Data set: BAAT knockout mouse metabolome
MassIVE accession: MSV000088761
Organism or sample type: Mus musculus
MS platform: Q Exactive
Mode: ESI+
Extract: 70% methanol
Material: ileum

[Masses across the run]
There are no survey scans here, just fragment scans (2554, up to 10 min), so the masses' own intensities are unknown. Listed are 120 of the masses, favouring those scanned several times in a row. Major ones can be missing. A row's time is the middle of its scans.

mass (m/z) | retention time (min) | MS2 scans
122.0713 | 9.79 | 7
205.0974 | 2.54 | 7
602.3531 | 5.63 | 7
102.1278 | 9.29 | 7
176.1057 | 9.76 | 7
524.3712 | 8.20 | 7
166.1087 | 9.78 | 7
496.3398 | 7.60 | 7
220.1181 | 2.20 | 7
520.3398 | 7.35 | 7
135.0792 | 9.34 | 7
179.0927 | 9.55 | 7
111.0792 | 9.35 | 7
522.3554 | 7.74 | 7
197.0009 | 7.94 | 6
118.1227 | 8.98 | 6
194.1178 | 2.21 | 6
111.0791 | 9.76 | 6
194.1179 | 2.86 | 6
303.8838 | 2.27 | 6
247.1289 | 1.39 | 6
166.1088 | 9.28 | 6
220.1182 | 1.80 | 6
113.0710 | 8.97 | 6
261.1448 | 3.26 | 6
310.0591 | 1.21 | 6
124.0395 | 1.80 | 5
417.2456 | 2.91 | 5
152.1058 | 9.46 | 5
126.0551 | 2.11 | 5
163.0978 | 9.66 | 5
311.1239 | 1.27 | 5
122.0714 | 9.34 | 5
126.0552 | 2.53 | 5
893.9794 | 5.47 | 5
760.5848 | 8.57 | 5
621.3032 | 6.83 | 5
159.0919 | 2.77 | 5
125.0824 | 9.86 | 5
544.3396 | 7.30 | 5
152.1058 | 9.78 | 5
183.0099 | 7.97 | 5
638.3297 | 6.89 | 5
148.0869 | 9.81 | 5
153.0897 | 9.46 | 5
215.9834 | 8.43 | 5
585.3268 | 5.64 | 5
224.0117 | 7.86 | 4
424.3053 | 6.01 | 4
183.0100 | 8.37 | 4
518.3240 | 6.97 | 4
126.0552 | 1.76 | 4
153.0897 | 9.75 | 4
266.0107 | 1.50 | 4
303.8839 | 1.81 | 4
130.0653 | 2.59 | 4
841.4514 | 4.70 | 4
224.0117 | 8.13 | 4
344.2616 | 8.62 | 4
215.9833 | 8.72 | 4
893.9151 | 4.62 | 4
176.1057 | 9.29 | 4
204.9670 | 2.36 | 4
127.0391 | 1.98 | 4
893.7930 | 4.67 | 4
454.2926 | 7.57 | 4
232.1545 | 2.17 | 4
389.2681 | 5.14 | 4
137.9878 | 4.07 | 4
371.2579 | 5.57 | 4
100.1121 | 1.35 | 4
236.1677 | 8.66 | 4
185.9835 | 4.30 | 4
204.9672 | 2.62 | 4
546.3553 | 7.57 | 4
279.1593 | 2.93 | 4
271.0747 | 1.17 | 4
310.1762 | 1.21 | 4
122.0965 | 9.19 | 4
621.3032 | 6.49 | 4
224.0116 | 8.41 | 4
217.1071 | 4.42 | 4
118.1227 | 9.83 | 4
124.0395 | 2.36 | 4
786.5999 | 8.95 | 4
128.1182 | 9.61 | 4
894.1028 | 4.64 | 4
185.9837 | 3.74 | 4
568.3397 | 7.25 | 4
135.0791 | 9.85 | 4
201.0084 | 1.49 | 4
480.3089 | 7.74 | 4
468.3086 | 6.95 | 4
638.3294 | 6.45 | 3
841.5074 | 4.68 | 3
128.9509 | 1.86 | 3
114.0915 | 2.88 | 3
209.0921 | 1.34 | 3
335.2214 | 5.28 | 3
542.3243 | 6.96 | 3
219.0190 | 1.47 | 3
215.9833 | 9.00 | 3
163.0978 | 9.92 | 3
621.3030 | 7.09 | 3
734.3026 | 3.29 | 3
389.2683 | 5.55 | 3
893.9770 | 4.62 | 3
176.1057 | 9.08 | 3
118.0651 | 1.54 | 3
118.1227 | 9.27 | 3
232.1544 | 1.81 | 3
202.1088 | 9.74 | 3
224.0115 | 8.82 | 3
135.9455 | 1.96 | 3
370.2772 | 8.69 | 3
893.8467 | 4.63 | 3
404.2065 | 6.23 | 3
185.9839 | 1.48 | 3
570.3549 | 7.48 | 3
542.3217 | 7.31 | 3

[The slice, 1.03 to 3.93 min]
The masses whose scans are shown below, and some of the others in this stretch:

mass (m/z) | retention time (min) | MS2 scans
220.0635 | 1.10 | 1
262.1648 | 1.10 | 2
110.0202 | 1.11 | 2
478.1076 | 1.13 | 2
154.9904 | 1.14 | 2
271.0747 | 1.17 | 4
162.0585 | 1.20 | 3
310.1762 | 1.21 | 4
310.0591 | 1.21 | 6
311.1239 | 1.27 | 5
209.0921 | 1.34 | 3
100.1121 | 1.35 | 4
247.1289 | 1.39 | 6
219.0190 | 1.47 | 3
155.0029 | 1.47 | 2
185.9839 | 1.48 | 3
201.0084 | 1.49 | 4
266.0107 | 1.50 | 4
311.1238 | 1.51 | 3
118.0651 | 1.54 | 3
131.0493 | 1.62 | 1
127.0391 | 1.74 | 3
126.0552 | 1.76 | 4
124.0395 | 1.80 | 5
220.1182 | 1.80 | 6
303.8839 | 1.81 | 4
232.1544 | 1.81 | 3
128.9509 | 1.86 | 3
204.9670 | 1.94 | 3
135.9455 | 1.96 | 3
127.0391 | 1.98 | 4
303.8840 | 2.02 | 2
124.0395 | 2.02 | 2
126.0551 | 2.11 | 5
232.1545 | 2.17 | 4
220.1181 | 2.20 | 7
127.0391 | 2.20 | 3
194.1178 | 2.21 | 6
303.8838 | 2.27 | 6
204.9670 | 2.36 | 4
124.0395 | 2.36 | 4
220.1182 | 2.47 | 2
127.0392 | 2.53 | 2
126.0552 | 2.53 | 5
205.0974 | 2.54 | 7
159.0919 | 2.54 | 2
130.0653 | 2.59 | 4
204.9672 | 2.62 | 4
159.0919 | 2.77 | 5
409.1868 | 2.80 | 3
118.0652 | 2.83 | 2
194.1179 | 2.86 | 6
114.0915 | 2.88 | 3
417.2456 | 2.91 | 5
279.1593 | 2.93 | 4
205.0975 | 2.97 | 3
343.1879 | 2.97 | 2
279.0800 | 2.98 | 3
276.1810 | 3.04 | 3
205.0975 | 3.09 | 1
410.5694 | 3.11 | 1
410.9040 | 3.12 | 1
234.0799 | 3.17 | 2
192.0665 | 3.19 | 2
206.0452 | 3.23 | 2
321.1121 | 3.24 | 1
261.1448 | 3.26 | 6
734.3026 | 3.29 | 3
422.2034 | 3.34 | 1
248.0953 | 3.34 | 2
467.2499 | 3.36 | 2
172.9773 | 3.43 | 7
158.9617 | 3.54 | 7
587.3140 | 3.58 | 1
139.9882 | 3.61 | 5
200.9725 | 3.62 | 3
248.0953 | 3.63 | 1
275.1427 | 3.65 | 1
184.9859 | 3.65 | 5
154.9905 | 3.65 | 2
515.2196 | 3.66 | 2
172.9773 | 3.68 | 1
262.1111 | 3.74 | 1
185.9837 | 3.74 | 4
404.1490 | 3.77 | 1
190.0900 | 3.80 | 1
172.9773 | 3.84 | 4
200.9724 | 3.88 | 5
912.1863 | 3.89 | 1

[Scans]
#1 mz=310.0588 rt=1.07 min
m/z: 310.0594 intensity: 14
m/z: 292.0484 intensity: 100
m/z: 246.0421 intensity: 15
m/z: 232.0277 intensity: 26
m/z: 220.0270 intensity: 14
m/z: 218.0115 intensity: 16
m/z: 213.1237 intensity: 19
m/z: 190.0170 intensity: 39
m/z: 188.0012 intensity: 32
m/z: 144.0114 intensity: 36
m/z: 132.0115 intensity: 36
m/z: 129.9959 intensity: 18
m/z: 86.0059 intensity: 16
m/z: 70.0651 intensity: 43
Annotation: C10H16NO8S+; most likely C10H15NO8S as [M+H]+. No structure assigned. Likely class: Carboxylic acids and derivatives.
Peak formulas, by exact mass:
- 310.0594 = C10H16NO8S+ (precursor)
- 292.0484 = C10H14NO7S+ (H2O lost)
- 246.0421 = C9H12NO5S+ (CH2O2 + H2O lost)
- 232.0277 = C8H10NO5S+ (C2H6O3 lost)
- 220.0270 = C7H10NO5S+ (C3H6O3 lost)
- 218.0115 = C7H8NO5S+ (C3H8O3 lost)
- 190.0170 = C6H8NO4S+ (C4H8O4 lost)
- 188.0012 = C6H6NO4S+ (C4H10O4 lost)
- 144.0114 = C5H6NO2S+ (C5H10O6 lost)
- 132.0115 = C4H6NO2S+ (C6H10O6 lost)
- 129.9959 = C4H4NO2S+ (C6H12O6 lost)
- 86.0059 = C3H4NS+
- 70.0651 = C4H8N+

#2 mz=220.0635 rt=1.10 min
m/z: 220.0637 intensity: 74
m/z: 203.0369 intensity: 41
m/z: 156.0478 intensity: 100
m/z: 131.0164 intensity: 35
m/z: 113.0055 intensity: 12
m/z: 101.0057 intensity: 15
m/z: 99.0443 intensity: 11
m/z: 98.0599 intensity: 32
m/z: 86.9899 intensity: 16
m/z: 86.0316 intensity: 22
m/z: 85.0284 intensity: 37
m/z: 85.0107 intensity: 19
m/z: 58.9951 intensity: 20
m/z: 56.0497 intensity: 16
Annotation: The ion is C8H14NO4S+. Likely class: Carboxylic acids and derivatives.
Peak formulas, by exact mass:
- 220.0637 = C8H14NO4S+ (precursor)
- 203.0369 = C8H11O4S+ (NH3 lost)
- 156.0478 = C7H10NOS+ (CH2O2 + H2O lost)
- 131.0164 = C5H7O2S+ (C3H7NO2 lost)
- 113.0055 = C5H5OS+ (C3H9NO3 lost)
- 101.0057 = C4H5OS+ (C4H9NO3 lost)
- 99.0443 = C5H7O2+ (C3H7NO2S lost)
- 98.0599 = C5H8NO+ (C3H6O3S lost)
- 86.9899 = C3H3OS+ (C5H11NO3 lost)
- 85.0284 = C4H5O2+ (C4H9NO2S lost)
- 85.0107 = C4H5S+ (C4H9NO4 lost)
- 58.9951 = C2H3S+ (C6H11NO4 lost)
- 56.0497 = C3H6N+ (C5H8O4S lost)

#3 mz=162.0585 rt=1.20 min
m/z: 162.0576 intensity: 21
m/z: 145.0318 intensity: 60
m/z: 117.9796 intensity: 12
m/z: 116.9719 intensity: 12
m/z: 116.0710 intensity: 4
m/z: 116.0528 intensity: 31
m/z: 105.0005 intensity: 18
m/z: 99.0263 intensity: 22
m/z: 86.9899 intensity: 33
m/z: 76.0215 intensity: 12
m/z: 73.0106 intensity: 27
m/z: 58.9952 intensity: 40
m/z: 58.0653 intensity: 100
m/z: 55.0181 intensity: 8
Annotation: The ion is C6H12NO2S+. Likely class: Carboxylic acids and derivatives.
Peak formulas, by exact mass:
- 162.0576 = C6H12NO2S+ (precursor)
- 145.0318 = C6H9O2S+ (NH3 lost)
- 116.0710 = C5H10NO2+ (CH2S lost)
- 116.0528 = C5H10NS+ (CH2O2 lost)
- 105.0005 = C3H5O2S+ (C3H7N lost)
- 99.0263 = C5H7S+ (CH5NO2 lost)
- 86.9899 = C3H3OS+ (C3H9NO lost)
- 76.0215 = C2H6NS+ (C4H6O2 lost)
- 73.0106 = C3H5S+ (C3H7NO2 lost)
- 58.9952 = C2H3S+ (C4H9NO2 lost)
- 58.0653 = C3H8N+ (C3H4O2S lost)
- 55.0181 = C3H3O+ (C3H9NOS lost)

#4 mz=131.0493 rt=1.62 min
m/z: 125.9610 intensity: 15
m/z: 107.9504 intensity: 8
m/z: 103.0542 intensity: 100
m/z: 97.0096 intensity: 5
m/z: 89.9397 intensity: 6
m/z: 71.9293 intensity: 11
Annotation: The ion is C9H7O+.
Ranked candidates for C9H8O2 [M+H-H2O]+:
- 0.37 Cinnamic acid, O=C(O)C=Cc1ccccc1
- 0.63 other
Peak formulas, by exact mass:
- 103.0542 = C8H7+ (CO lost)

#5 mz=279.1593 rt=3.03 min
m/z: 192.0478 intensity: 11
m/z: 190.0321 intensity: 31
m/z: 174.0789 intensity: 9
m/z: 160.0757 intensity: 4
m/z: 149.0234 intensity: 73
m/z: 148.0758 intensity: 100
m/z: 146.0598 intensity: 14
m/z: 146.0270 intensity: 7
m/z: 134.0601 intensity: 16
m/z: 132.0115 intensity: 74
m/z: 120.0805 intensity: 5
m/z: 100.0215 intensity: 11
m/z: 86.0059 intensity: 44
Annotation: The ion is C16H23O4+. This scan alone may not settle the call. Much of the strong signal is not assigned to this ion.

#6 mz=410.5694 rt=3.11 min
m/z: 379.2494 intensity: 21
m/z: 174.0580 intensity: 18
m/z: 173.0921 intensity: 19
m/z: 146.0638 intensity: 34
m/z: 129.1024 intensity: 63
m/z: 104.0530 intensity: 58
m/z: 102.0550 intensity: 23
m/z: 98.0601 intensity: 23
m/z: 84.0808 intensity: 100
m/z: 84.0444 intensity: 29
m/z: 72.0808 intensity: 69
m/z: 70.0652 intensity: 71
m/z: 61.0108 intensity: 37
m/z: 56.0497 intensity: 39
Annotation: Low-mass fragments fit 173.0921 C7H13N2O3+, 129.1024 C6H13N2O+, 102.0550 C4H8NO2+, 98.0601 C5H8NO+, 84.0808 C5H10N+, 84.0444 C4H6NO+, 72.0808 C4H10N+, 70.0652 C4H8N+, 56.0497 C3H6N+. Commonly read as 84.0808 (lysine or pipecolate immonium), 84.0444 (glutamate or glutamine fragment), 70.0652 (proline immonium), though other structures fit.

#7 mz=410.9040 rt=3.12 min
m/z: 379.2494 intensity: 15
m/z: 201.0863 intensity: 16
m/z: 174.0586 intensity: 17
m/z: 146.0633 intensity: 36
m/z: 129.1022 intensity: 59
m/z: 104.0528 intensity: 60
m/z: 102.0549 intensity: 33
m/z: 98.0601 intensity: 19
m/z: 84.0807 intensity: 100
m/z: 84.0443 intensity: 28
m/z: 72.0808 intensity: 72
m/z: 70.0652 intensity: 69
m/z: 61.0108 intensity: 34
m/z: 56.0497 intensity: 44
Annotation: Low-mass fragments fit 129.1022 C6H13N2O+, 102.0549 C4H8NO2+, 98.0601 C5H8NO+, 84.0807 C5H10N+, 84.0443 C4H6NO+, 72.0808 C4H10N+, 70.0652 C4H8N+, 56.0497 C3H6N+. Commonly read as 84.0807 (lysine or pipecolate immonium), 84.0443 (glutamate or glutamine fragment), 70.0652 (proline immonium), though other structures fit.

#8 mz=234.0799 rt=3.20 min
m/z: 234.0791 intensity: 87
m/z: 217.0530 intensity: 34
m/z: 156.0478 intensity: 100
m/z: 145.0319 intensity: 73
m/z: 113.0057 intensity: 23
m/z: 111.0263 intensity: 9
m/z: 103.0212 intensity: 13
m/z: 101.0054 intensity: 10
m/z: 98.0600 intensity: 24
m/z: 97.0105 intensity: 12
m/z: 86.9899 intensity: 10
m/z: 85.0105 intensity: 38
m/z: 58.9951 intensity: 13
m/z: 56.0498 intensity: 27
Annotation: C9H16NO4S+; most likely C9H15NO4S as [M+H]+. No structure assigned. Likely class: Carboxylic acids and derivatives.
Ranked candidates for C9H15NO4S [M+H]+:
- 0.11 COC(=O)CCCC1NC(C(=O)O)CS1 (in silico)
- 0.06 COC1COCCC12NC(C(=O)O)CS2
- 0.04 COC(=O)CCC1(C)NC(C(=O)O)CS1 (in silico)
- 0.79 other
Peak formulas, by exact mass:
- 234.0791 = C9H16NO4S+ (precursor)
- 217.0530 = C9H13O4S+ (NH3 lost)
- 156.0478 = C7H10NOS+ (C2H6O3 lost)
- 145.0319 = C6H9O2S+ (C3H7NO2 lost)
- 113.0057 = C5H5OS+ (C4H11NO3 lost)
- 111.0263 = C6H7S+ (C3H9NO4 lost)
- 103.0212 = C4H7OS+ (C5H9NO3 lost)
- 101.0054 = C4H5OS+ (C5H11NO3 lost)
- 98.0600 = C5H8NO+ (C4H8O3S lost)
- 97.0105 = C5H5S+ (C4H11NO4 lost)
- 86.9899 = C3H3OS+ (C6H13NO3 lost)
- 85.0105 = C4H5S+ (C5H11NO4 lost)
- 58.9951 = C2H3S+ (C7H13NO4 lost)
- 56.0498 = C3H6N+ (C6H10O4S lost)

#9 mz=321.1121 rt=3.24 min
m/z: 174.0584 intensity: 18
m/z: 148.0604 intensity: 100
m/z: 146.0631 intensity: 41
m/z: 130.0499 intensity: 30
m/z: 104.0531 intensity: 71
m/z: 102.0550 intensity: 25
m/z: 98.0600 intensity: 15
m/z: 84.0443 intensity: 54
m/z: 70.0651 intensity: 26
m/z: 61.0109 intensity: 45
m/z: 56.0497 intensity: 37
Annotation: C12H21N2O6S+; most likely C12H20N2O6S as [M+H]+. No structure assigned. Likely class: Carboxylic acids and derivatives.
Ranked candidates for C12H20N2O6S [M+H]+:
- 0.23 CSCCC(NC(C)=O)C(=O)NC(CCC(=O)O)C(=O)O (in silico)
- 0.77 other
Peak formulas, by exact mass:
- 174.0584 = C7H12NO2S+ (C5H9NO4 lost)
- 148.0604 = C5H10NO4+ (C7H11NO2S lost)
- 146.0631 = C6H12NOS+ (C6H9NO5 lost)
- 130.0499 = C5H8NO3+ (C7H13NO3S lost)
- 104.0531 = C4H10NS+
- 102.0550 = C4H8NO2+
- 98.0600 = C5H8NO+
- 84.0443 = C4H6NO+
- 70.0651 = C4H8N+
- 61.0109 = C2H5S+
- 56.0497 = C3H6N+

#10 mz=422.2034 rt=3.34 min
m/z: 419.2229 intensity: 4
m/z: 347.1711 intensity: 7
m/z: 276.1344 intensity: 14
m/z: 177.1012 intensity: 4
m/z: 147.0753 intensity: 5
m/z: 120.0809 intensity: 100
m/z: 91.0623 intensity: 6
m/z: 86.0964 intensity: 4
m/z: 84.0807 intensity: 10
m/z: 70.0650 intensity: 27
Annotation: C19H28N5O6+; most likely C19H27N5O6 as [M+H]+. No structure assigned.
Peak formulas, by exact mass:
- 347.1711 = C17H23N4O4+ (C2H5NO2 lost)
- 276.1344 = C14H18N3O3+ (C5H10N2O3 lost)
- 120.0809 = C8H10N+
- 86.0964 = C5H12N+
- 84.0807 = C5H10N+
- 70.0650 = C4H8N+

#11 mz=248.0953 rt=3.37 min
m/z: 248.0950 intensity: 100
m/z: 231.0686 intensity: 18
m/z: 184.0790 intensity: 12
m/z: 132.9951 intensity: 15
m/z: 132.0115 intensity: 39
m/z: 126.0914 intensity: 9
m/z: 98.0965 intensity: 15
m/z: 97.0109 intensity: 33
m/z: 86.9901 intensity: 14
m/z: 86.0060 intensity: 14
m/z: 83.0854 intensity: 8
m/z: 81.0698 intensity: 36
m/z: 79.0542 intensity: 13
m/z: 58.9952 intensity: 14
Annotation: C10H18NO4S+; most likely C10H17NO4S as [M+H]+. No structure assigned. Likely class: Carboxylic acids and derivatives.
Ranked candidates for C10H17NO4S [M+H]+:
- 0.38 2-(5-carboxypentyl)-1,3-thiazolidine-4-carboxylic acid, O=C(O)CCCCCC1NC(C(=O)O)CS1
- 0.06 CCCCC(C(=O)O)C1NC(C(=O)O)CS1 (in silico)
- 0.03 CC(C)CC(C(=O)O)C1NC(C(=O)O)CS1 (in silico)
- 0.53 other
Peak formulas, by exact mass:
- 248.0950 = C10H18NO4S+ (precursor)
- 231.0686 = C10H15O4S+ (NH3 lost)
- 184.0790 = C9H14NOS+ (CH2O2 + H2O lost)
- 132.9951 = C4H5O3S+ (C6H13NO lost)
- 132.0115 = C4H6NO2S+ (C6H12O2 lost)
- 126.0914 = C7H12NO+ (C3H6O3S lost)
- 98.0965 = C6H12N+ (C4H6O4S lost)
- 97.0109 = C5H5S+ (C5H13NO4 lost)
- 86.9901 = C3H3OS+ (C7H15NO3 lost)
- 86.0060 = C3H4NS+ (C7H14O4 lost)
- 83.0854 = C6H11+ (C4H7NO4S lost)
- 81.0698 = C6H9+ (C4H9NO4S lost)
- 79.0542 = C6H7+ (C4H11NO4S lost)
- 58.9952 = C2H3S+ (C8H15NO4 lost)

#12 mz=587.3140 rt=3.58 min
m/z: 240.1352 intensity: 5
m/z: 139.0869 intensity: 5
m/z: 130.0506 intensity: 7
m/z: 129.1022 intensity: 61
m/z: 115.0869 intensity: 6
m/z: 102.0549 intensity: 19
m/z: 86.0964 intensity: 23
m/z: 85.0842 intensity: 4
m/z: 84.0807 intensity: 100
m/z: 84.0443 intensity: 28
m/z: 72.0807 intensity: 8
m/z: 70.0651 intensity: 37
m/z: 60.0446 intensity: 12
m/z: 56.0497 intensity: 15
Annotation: Low-mass fragments fit 129.1022 C6H13N2O+, 115.0869 C5H11N2O+, 102.0549 C4H8NO2+, 86.0964 C5H12N+, 84.0807 C5H10N+, 84.0443 C4H6NO+, 72.0807 C4H10N+, 70.0651 C4H8N+, 60.0446 C2H6NO+, 56.0497 C3H6N+. Commonly read as 86.0964 (leucine or isoleucine immonium), 84.0807 (lysine or pipecolate immonium), 84.0443 (glutamate or glutamine fragment), though other structures fit.

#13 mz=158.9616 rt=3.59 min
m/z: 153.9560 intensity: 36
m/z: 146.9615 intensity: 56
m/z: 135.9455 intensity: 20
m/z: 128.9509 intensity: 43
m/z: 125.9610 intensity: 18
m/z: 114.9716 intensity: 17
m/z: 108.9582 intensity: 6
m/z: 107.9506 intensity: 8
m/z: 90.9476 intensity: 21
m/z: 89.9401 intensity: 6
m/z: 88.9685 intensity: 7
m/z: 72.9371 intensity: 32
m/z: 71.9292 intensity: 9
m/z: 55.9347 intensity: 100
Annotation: Likely salt cluster ion.

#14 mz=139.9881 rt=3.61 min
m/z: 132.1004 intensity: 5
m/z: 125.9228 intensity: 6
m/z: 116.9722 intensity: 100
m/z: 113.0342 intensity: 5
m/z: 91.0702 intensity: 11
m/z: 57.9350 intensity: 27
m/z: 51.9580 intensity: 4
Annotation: Likely inorganic or metal-containing ion.

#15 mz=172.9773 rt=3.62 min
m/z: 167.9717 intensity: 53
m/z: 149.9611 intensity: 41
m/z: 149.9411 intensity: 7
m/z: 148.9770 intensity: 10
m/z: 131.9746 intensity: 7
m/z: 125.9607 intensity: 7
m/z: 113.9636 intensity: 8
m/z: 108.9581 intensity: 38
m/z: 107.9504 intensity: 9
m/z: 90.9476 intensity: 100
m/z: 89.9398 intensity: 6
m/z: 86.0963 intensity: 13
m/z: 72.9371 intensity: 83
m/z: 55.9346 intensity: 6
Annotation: Likely inorganic or metal-containing ion.

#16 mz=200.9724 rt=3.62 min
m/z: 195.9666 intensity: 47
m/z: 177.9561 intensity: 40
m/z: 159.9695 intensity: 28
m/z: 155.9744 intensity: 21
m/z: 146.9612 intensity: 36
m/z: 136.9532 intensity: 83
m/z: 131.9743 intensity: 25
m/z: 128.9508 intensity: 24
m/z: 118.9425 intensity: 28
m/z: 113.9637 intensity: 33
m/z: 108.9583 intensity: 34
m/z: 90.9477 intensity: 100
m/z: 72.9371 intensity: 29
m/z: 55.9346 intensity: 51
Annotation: Likely inorganic or metal-containing ion.

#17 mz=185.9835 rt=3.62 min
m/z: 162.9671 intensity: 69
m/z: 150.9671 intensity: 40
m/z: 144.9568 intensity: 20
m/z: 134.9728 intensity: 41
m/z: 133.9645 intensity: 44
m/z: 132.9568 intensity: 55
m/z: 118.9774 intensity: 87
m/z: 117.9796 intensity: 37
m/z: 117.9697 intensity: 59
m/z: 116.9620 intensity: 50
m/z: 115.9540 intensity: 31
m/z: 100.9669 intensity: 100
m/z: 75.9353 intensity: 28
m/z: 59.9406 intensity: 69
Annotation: Likely inorganic or metal-containing ion.

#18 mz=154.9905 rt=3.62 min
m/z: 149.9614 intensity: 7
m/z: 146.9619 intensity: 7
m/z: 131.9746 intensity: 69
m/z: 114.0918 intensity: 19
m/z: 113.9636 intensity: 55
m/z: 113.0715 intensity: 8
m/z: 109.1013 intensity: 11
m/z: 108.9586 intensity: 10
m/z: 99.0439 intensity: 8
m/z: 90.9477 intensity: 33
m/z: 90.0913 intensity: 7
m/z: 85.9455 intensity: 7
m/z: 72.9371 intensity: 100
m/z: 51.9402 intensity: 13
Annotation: Likely inorganic or metal-containing ion.

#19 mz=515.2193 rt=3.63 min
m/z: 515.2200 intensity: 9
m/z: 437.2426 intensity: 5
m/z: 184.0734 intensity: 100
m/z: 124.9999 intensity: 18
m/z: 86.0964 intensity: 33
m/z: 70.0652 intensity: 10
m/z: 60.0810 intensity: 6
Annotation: Low-mass fragments fit 86.0964 C5H12N+, 70.0652 C4H8N+, 60.0810 C3H10N+.

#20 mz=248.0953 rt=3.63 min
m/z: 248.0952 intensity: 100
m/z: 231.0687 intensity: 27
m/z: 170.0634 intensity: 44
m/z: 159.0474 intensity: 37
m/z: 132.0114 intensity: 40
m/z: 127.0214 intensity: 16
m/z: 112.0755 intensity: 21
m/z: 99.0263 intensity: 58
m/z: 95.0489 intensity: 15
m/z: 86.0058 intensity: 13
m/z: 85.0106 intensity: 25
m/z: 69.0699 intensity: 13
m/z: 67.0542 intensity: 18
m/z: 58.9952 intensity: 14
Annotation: Tentative composition C10H18NO4S+.
Ranked candidates for C10H17NO4S [M+H]+:
- 0.08 C=CC(C)(O)CSCC(NC(C)=O)C(=O)O
- 0.04 CC(=O)NC(CSCC(C)=CCO)C(=O)O
- 0.04 CC(=O)NC(CSCC=C(C)CO)C(=O)O
- 0.84 other
Peak formulas, by exact mass:
- 248.0952 = C10H18NO4S+ (precursor)
- 231.0687 = C10H15O4S+ (NH3 lost)
- 170.0634 = C8H12NOS+ (C2H6O3 lost)
- 159.0474 = C7H11O2S+ (C3H7NO2 lost)
- 132.0114 = C4H6NO2S+ (C6H12O2 lost)
- 127.0214 = C6H7OS+ (C4H11NO3 lost)
- 112.0755 = C6H10NO+ (C4H8O3S lost)
- 99.0263 = C5H7S+ (C5H11NO4 lost)
- 95.0489 = C6H7O+ (C4H11NO3S lost)
- 86.0058 = C3H4NS+ (C7H14O4 lost)
- 85.0106 = C4H5S+ (C6H13NO4 lost)
- 69.0699 = C5H9+ (C5H9NO4S lost)
- 67.0542 = C5H7+ (C5H11NO4S lost)
- 58.9952 = C2H3S+ (C8H15NO4 lost)

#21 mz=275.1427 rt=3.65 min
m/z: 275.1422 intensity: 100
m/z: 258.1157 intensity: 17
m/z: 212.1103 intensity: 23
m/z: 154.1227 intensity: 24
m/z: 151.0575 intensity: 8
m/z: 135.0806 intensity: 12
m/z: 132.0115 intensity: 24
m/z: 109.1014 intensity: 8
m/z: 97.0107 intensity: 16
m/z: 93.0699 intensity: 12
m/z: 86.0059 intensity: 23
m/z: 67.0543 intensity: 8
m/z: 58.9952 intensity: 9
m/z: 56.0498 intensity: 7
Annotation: C12H23N2O3S+; most likely C12H22N2O3S as [M+H]+. No structure assigned.
Ranked candidates for C12H22N2O3S [M+H]+:
- 0.13 NC(=O)CCCCCCCC1NC(C(=O)O)CS1 (in silico)
- 0.87 other
Peak formulas, by exact mass:
- 275.1422 = C12H23N2O3S+ (precursor)
- 258.1157 = C12H20NO3S+ (NH3 lost)
- 212.1103 = C11H18NOS+ (CH5NO2 lost)
- 154.1227 = C9H16NO+ (C3H7NO2S lost)
- 151.0575 = C9H11S+
- 135.0806 = C9H11O+
- 132.0115 = C4H6NO2S+ (C8H17NO lost)
- 109.1014 = C8H13+ (C4H10N2O3S lost)
- 97.0107 = C5H5S+ (C7H18N2O3 lost)
- 93.0699 = C7H9+ (C5H14N2O3S lost)
- 86.0059 = C3H4NS+ (C9H19NO3 lost)
- 67.0543 = C5H7+
- 58.9952 = C2H3S+
- 56.0498 = C3H6N+

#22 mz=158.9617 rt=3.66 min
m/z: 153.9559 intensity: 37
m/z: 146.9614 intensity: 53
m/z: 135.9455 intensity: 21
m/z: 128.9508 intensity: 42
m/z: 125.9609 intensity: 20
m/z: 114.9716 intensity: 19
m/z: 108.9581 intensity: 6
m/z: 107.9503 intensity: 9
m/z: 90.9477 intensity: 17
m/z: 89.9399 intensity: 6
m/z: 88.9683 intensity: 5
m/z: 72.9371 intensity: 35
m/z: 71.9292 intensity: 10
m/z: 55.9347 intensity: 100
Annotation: Likely salt cluster ion.

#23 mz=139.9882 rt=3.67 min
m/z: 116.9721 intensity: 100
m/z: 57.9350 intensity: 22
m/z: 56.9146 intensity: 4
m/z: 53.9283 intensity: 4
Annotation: Likely inorganic or metal-containing ion.

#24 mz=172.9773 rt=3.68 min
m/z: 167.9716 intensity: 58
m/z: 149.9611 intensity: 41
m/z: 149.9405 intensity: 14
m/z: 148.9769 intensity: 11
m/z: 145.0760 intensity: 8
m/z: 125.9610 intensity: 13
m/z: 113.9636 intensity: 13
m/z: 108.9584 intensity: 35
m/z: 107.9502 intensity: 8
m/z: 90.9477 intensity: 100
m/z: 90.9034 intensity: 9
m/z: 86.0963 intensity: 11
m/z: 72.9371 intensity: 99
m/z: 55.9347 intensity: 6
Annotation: Likely inorganic or metal-containing ion.

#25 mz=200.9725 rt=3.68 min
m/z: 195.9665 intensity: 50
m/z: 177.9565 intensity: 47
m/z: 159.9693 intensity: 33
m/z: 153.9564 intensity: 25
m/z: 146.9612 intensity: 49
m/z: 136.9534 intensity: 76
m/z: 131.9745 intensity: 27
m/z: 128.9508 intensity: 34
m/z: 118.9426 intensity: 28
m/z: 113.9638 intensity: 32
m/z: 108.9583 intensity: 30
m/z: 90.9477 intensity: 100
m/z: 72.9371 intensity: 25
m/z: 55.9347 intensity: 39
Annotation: Likely inorganic or metal-containing ion.

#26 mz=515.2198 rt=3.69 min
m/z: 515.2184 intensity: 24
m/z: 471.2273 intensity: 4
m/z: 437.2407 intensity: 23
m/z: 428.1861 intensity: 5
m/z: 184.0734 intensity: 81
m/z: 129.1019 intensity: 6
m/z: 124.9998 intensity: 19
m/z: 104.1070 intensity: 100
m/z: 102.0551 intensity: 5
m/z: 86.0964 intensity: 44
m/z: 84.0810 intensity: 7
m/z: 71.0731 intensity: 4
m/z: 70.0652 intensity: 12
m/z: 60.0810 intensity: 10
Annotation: Low-mass fragments fit 129.1019 C6H13N2O+, 104.1070 C5H14NO+, 86.0964 C5H12N+, 84.0810 C5H10N+, 70.0652 C4H8N+, 60.0810 C3H10N+. Commonly read as 104.1070 (choline), though other structures fit.

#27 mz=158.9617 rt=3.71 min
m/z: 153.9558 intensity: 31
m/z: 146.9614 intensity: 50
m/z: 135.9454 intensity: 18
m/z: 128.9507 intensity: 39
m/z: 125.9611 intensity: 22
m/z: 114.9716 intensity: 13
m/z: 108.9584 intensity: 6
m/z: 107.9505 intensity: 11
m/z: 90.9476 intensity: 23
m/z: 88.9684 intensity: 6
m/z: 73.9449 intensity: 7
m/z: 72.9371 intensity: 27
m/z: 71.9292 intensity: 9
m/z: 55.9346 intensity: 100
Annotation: Likely salt cluster ion.

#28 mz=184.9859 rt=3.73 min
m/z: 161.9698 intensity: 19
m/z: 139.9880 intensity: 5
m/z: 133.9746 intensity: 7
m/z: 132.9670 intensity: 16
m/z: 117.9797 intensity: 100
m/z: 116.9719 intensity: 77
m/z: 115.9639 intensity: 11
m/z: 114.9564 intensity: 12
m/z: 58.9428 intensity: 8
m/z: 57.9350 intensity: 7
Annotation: Likely inorganic or metal-containing ion.

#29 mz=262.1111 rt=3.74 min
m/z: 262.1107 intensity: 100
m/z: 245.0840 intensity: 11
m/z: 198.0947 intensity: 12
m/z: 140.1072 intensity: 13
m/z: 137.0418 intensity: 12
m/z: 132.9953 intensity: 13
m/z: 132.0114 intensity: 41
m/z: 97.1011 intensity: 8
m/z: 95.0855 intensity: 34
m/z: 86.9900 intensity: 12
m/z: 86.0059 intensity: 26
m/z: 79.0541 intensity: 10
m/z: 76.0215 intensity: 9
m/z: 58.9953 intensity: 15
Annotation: C11H20NO4S+; most likely C11H19NO4S as [M+H]+. No structure assigned. Likely class: Carboxylic acids and derivatives.
Ranked candidates for C11H19NO4S [M+H]+:
- 0.18 O=C(O)CCCCCCC1NC(C(=O)O)CS1 (in silico)
- 0.82 other
Peak formulas, by exact mass:
- 262.1107 = C11H20NO4S+ (precursor)
- 245.0840 = C11H17O4S+ (NH3 lost)
- 198.0947 = C10H16NOS+ (CH2O2 + H2O lost)
- 140.1072 = C8H14NO+ (C3H6O3S lost)
- 137.0418 = C8H9S+
- 132.9953 = C4H5O3S+ (C7H15NO lost)
- 132.0114 = C4H6NO2S+ (C7H14O2 lost)
- 97.1011 = C7H13+ (C4H7NO4S lost)
- 95.0855 = C7H11+ (C4H9NO4S lost)
- 86.9900 = C3H3OS+ (C8H17NO3 lost)
- 86.0059 = C3H4NS+ (C8H16O4 lost)
- 79.0541 = C6H7+ (C5H13NO4S lost)
- 76.0215 = C2H6NS+ (C9H14O4 lost)
- 58.9953 = C2H3S+

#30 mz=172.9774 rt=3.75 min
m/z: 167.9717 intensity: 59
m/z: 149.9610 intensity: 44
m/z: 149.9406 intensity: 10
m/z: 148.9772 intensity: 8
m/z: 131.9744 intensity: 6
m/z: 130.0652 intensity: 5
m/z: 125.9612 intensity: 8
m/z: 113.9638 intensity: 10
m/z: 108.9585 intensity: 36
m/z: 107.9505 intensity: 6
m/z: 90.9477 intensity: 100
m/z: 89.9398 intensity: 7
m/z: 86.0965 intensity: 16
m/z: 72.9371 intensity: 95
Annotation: Likely inorganic or metal-containing ion.

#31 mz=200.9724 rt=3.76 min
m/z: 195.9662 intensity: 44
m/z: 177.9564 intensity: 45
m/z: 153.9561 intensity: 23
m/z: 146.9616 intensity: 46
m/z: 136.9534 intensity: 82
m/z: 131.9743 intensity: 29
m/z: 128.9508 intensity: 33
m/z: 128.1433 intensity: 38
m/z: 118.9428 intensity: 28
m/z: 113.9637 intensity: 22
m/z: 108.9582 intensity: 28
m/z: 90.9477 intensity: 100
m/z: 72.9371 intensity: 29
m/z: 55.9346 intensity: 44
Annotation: Likely inorganic or metal-containing ion.

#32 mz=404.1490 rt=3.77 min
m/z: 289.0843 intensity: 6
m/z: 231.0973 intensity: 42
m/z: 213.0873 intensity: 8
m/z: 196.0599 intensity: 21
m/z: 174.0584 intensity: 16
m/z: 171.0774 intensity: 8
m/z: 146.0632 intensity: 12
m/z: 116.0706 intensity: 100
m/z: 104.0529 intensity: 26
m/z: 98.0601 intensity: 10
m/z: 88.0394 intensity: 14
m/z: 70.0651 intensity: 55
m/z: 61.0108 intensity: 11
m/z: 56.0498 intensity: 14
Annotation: C16H26N3O7S+; most likely C16H25N3O7S as [M+H]+. No structure assigned.
Ranked candidates for C16H25N3O7S [M+H]+:
- 0.22 CSCCC(NC(C)=O)C(=O)NC(CC(=O)O)C(=O)N1CCCC1C(=O)O (in silico)
- 0.78 other
Peak formulas, by exact mass:
- 231.0973 = C9H15N2O5+ (C7H11NO2S lost)
- 213.0873 = C9H13N2O4+ (C7H13NO3S lost)
- 196.0599 = C9H10NO4+
- 174.0584 = C7H12NO2S+
- 171.0774 = C7H11N2O3+
- 146.0632 = C6H12NOS+
- 116.0706 = C5H10NO2+
- 104.0529 = C4H10NS+
- 98.0601 = C5H8NO+
- 88.0394 = C3H6NO2+
- 70.0651 = C4H8N+
- 61.0108 = C2H5S+
- 56.0498 = C3H6N+

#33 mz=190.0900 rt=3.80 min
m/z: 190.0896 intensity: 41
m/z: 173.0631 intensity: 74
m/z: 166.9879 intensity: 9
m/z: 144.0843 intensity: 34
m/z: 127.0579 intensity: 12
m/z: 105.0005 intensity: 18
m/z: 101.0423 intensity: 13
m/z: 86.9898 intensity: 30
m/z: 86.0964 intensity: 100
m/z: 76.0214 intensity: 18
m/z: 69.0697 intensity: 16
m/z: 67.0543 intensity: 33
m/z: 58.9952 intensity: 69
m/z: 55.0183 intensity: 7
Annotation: C8H16NO2S+; most likely C8H15NO2S as [M+H]+. No structure assigned. Likely class: Carboxylic acids and derivatives.
Ranked candidates for C8H15NO2S [M+H]+:
- 0.35 2-(2-methylpropyl)-1,3-thiazolidine-4-carboxylic acid, CC(C)CC1NC(C(=O)O)CS1
- 0.17 2-butyl-1,3-thiazolidine-4-carboxylic acid, CCCCC1NC(C(=O)O)CS1
- 0.03 2-butan-2-yl-1,3-thiazolidine-4-carboxylic acid, CCC(C)C1NC(C(=O)O)CS1
- 0.45 other
Peak formulas, by exact mass:
- 190.0896 = C8H16NO2S+ (precursor)
- 173.0631 = C8H13O2S+ (NH3 lost)
- 144.0843 = C7H14NS+ (CH2O2 lost)
- 127.0579 = C7H11S+ (CH5NO2 lost)
- 105.0005 = C3H5O2S+ (C5H11N lost)
- 101.0423 = C5H9S+ (C3H7NO2 lost)
- 86.9898 = C3H3OS+ (C5H13NO lost)
- 86.0964 = C5H12N+ (C3H4O2S lost)
- 76.0214 = C2H6NS+ (C6H10O2 lost)
- 69.0697 = C5H9+ (C3H7NO2S lost)
- 67.0543 = C5H7+ (C3H9NO2S lost)
- 58.9952 = C2H3S+ (C6H13NO2 lost)
- 55.0183 = C3H3O+ (C5H13NOS lost)

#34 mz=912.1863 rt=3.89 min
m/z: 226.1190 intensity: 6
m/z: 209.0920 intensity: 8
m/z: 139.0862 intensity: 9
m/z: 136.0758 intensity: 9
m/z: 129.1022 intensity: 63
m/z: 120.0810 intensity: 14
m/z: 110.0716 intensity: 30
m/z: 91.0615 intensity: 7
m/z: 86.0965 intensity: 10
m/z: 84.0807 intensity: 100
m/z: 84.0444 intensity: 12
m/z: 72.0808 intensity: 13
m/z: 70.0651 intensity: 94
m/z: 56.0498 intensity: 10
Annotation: Low-mass fragments fit 139.0862 C7H11N2O+, 136.0758 C8H10NO+, 129.1022 C6H13N2O+, 120.0810 C8H10N+, 110.0716 C5H8N3+, 86.0965 C5H12N+, 84.0807 C5H10N+, 84.0444 C4H6NO+, 72.0808 C4H10N+, 70.0651 C4H8N+, 56.0498 C3H6N+. Commonly read as 110.0716 (histidine immonium), 84.0807 (lysine or pipecolate immonium), 70.0651 (proline immonium), though other structures fit.

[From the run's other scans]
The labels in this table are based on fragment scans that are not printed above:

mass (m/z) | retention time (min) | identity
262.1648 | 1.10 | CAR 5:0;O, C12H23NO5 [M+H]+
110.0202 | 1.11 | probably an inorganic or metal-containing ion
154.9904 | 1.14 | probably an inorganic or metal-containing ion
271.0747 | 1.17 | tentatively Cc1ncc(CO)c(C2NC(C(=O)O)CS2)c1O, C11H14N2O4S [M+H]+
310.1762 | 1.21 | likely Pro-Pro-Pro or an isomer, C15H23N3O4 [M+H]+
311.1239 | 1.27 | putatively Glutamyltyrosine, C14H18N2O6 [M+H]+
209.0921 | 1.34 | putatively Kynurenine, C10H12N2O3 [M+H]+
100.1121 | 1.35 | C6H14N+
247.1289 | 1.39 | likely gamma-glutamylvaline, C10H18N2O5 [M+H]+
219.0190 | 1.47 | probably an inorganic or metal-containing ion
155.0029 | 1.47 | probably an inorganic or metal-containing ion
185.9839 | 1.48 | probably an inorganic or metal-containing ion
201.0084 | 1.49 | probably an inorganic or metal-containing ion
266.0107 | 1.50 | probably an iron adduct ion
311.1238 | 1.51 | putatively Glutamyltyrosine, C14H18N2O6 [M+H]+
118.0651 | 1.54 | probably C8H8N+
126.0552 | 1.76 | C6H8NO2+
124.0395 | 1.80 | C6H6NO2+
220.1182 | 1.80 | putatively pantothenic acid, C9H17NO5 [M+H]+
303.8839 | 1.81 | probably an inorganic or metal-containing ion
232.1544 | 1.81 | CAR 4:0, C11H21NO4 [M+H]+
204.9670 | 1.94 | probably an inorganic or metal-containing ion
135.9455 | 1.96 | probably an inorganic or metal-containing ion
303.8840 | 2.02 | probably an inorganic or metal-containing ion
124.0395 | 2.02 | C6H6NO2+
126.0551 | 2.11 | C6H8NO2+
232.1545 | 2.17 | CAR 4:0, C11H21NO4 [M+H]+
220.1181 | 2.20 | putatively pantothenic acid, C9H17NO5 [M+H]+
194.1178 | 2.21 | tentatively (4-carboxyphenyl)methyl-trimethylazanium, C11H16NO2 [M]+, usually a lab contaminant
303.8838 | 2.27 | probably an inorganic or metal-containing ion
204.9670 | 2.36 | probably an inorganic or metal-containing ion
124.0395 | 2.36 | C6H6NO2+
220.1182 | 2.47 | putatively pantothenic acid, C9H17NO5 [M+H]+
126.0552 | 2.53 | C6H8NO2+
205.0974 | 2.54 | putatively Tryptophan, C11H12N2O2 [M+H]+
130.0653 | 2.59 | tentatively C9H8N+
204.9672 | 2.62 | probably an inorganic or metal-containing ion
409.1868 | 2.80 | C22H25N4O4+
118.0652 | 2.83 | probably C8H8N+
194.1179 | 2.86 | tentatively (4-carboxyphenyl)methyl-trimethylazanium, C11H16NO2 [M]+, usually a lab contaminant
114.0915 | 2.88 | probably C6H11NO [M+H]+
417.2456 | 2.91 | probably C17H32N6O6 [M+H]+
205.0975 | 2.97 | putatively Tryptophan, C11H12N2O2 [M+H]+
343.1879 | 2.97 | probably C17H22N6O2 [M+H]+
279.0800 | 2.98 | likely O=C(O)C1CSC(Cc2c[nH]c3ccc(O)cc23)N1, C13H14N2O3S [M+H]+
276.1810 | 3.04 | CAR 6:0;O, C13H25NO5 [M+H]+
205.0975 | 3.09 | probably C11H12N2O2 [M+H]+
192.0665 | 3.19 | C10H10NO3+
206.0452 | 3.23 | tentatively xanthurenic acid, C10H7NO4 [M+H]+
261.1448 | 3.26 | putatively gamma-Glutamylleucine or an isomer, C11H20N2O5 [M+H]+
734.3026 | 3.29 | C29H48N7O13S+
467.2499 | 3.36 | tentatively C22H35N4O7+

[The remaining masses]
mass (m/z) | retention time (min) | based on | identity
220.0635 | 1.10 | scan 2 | C8H14NO4S+
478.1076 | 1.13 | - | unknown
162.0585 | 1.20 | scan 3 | C6H12NO2S+
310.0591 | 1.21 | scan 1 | probably C10H15NO8S [M+H]+
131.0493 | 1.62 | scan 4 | C9H7O+
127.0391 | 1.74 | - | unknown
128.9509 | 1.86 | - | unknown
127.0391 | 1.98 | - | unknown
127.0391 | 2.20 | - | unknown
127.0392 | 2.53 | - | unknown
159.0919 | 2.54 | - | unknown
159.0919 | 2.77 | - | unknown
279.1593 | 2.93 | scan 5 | probably C16H23O4+ (the spectrum may be mixed)
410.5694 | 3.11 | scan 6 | unknown
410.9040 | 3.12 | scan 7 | unknown
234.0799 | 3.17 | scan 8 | probably C9H15NO4S [M+H]+
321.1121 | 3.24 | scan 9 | probably C12H20N2O6S [M+H]+
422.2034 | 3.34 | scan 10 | probably C19H27N5O6 [M+H]+
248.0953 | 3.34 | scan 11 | probably C10H17NO4S [M+H]+
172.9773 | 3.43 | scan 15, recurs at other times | probably an inorganic or metal-containing ion (perhaps background, or a peak's tail)
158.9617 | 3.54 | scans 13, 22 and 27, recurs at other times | probably a salt cluster ion (perhaps background, or a peak's tail)
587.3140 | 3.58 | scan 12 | unknown
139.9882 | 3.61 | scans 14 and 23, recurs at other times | probably an inorganic or metal-containing ion (perhaps background, or a peak's tail)
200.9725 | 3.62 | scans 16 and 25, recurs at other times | probably an inorganic or metal-containing ion (perhaps background, or a peak's tail)
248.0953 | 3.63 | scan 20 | tentatively C10H18NO4S+
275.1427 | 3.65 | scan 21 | probably C12H22N2O3S [M+H]+
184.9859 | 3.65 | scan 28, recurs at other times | probably an inorganic or metal-containing ion (perhaps background, or a peak's tail)
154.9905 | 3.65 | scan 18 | probably an inorganic or metal-containing ion
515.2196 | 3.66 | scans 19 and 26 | unknown
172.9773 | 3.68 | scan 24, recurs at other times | probably an inorganic or metal-containing ion (perhaps background, or a peak's tail)
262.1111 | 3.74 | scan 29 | probably C11H19NO4S [M+H]+
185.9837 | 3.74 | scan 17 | probably an inorganic or metal-containing ion
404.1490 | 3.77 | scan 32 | probably C16H25N3O7S [M+H]+
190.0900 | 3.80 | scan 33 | probably C8H15NO2S [M+H]+
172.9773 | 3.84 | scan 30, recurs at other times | probably an inorganic or metal-containing ion (perhaps background, or a peak's tail)
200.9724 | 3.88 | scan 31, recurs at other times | probably an inorganic or metal-containing ion (perhaps background, or a peak's tail)
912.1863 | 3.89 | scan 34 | unknown